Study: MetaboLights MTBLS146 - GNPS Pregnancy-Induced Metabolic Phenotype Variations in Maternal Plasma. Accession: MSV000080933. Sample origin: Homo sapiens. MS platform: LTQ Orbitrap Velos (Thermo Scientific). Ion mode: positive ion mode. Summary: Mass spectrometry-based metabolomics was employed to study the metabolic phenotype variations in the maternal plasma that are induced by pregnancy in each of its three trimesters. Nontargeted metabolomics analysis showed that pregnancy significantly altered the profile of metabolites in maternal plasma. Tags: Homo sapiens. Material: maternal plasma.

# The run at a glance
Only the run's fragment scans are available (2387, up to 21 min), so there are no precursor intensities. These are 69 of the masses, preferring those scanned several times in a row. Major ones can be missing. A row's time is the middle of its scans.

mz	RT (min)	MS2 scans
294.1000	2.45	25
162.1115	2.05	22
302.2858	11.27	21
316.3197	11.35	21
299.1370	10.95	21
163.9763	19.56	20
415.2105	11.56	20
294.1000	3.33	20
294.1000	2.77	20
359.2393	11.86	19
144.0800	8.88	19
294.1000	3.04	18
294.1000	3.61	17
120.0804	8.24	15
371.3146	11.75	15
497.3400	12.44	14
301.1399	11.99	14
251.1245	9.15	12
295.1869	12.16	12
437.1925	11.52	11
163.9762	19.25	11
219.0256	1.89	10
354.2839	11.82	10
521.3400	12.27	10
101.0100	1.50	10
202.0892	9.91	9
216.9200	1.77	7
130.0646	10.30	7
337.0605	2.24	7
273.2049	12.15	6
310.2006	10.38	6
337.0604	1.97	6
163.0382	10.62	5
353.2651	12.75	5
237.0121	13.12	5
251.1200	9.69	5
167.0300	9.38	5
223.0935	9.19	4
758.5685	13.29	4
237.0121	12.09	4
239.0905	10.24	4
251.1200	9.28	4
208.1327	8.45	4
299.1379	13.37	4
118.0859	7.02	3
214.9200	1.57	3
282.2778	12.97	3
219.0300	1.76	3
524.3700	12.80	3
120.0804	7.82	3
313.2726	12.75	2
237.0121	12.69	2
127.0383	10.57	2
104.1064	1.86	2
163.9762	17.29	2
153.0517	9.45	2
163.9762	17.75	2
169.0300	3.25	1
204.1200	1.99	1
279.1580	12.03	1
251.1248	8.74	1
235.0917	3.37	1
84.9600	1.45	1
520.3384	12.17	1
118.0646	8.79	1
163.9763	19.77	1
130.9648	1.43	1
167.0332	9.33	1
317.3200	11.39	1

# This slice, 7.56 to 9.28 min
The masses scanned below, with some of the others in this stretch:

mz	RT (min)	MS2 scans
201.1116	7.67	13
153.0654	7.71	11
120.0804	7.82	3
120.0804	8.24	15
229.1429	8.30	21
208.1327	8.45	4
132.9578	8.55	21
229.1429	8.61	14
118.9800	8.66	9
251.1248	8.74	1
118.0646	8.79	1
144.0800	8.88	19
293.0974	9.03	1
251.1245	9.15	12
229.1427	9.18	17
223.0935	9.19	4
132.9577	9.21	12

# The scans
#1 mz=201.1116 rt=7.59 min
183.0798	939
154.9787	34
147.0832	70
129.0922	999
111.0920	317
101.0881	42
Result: Tentative composition C10H17O4+. This scan alone may not settle the call. Much of the strong signal is not assigned to this ion.

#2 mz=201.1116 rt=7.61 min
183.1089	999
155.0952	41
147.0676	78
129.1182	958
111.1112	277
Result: Tentative composition C10H17O4+. This scan alone may not settle the call. Much of the strong signal is not assigned to this ion.

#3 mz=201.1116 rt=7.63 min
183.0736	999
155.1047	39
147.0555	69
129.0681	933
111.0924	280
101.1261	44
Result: Tentative composition C10H17O4+. This scan alone may not settle the call. Much of the strong signal is not assigned to this ion.

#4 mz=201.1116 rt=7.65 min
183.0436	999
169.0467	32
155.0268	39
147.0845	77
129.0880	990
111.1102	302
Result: Tentative composition C10H17O4+. This scan alone may not settle the call. Much of the strong signal is not assigned to this ion.

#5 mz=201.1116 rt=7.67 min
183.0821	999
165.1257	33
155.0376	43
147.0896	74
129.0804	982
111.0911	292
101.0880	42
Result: Tentative composition C10H17O4+. This scan alone may not settle the call. Much of the strong signal is not assigned to this ion.

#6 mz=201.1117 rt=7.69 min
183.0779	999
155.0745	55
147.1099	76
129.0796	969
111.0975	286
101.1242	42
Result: Tentative composition C10H17O4+. This scan alone may not settle the call. Much of the strong signal is not assigned to this ion.

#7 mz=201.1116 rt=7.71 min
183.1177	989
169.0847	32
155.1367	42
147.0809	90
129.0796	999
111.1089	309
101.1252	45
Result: Tentative composition C10H17O4+. This scan alone may not settle the call. Much of the strong signal is not assigned to this ion.

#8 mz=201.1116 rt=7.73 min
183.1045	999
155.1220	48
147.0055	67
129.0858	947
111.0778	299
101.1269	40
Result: Tentative composition C10H17O4+. This scan alone may not settle the call. Much of the strong signal is not assigned to this ion.

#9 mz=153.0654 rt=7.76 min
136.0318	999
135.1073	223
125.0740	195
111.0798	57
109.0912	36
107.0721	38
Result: Tentative composition C7H9N2O2+. This scan alone may not settle the call. Much of the strong signal is not assigned to this ion.

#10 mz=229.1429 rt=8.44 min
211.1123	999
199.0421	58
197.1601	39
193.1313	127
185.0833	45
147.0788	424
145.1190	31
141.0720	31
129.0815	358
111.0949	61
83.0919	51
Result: Tentative composition C12H21O4+. This scan alone may not settle the call. Much of the strong signal is not assigned to this ion.

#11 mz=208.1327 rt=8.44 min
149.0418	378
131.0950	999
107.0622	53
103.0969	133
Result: Tentative composition C12H18NO2+. This scan alone may not settle the call.

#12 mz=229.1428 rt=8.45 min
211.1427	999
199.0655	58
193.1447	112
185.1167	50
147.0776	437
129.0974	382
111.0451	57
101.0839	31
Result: Tentative composition C12H21O4+. This scan alone may not settle the call. Much of the strong signal is not assigned to this ion.

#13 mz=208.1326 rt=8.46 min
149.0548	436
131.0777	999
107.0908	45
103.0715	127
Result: Tentative composition C12H18NO2+. This scan alone may not settle the call. Much of the strong signal is not assigned to this ion.

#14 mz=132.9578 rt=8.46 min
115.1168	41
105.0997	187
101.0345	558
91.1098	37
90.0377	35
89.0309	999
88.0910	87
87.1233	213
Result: Likely inorganic or metal-containing ion. This scan alone may not settle the call.

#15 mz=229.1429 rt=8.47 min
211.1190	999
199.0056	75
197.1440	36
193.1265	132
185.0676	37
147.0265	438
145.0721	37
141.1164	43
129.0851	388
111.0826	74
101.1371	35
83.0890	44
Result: Tentative composition C12H21O4+. This scan alone may not settle the call. Much of the strong signal is not assigned to this ion.

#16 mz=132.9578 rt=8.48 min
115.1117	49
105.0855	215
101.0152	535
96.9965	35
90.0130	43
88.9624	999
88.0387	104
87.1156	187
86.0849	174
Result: Likely inorganic or metal-containing ion. This scan alone may not settle the call.

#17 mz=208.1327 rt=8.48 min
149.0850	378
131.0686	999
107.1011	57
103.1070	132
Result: Tentative composition C12H18NO2+. This scan alone may not settle the call. Much of the strong signal is not assigned to this ion.

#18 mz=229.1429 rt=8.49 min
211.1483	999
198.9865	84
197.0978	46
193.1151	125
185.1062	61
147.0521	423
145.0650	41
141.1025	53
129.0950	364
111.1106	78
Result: Tentative composition C12H21O4+. This scan alone may not settle the call. Much of the strong signal is not assigned to this ion.

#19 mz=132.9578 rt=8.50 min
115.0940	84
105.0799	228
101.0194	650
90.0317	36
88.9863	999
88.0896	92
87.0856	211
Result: Likely inorganic or metal-containing ion. This scan alone may not settle the call.

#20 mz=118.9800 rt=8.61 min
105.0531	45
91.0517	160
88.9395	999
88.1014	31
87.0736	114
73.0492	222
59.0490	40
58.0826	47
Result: Likely inorganic or metal-containing ion. This scan alone may not settle the call.

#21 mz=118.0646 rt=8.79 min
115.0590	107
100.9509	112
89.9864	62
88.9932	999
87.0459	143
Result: Tentative composition C8H8N+. This scan alone may not settle the call. Much of the strong signal is not assigned to this ion.

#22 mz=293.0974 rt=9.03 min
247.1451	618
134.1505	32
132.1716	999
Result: Tentative composition C10H17N2O8+. This ion alone may not settle the call. Much of the strong signal is not assigned to this ion.

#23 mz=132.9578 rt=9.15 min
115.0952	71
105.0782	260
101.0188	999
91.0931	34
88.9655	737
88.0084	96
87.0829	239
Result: Likely inorganic or metal-containing ion. This scan alone may not settle the call.

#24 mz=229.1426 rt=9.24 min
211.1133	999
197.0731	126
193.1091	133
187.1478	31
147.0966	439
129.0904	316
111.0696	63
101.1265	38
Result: Tentative composition C12H21O4+. This scan alone may not settle the call. Much of the strong signal is not assigned to this ion.

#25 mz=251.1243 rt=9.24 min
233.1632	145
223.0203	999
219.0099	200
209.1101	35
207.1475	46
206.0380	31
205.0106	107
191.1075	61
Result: Tentative composition C12H20NaO4+. This ion alone may not settle the call. Much of the strong signal is not assigned to this ion.

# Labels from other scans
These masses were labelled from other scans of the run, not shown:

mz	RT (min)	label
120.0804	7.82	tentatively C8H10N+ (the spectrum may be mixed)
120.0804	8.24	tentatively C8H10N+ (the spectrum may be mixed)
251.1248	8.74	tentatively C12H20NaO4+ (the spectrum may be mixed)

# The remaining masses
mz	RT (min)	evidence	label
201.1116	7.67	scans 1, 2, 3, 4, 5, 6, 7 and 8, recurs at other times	tentatively C10H17O4+ (the spectrum may be mixed) (perhaps background, or a peak's tail)
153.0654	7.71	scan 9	tentatively C7H9N2O2+ (the spectrum may be mixed)
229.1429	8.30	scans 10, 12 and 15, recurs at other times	tentatively C12H21O4+ (the spectrum may be mixed) (perhaps background, or a peak's tail)
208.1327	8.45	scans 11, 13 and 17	tentatively C12H18NO2+
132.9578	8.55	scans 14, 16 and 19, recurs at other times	probably an inorganic or metal-containing ion (perhaps background, or a peak's tail)
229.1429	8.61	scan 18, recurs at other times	tentatively C12H21O4+ (the spectrum may be mixed) (perhaps background, or a peak's tail)
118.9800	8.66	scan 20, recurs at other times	probably an inorganic or metal-containing ion (perhaps background, or a peak's tail)
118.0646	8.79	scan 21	tentatively C8H8N+ (the spectrum may be mixed)
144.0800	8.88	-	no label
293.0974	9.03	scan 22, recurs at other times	tentatively C10H17N2O8+ (the spectrum may be mixed) (perhaps background, or a peak's tail)
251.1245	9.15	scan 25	tentatively C12H20NaO4+ (the spectrum may be mixed)
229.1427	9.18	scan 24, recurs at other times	tentatively C12H21O4+ (the spectrum may be mixed) (perhaps background, or a peak's tail)
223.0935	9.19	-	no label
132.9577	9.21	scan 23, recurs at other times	probably an inorganic or metal-containing ion (perhaps background, or a peak's tail)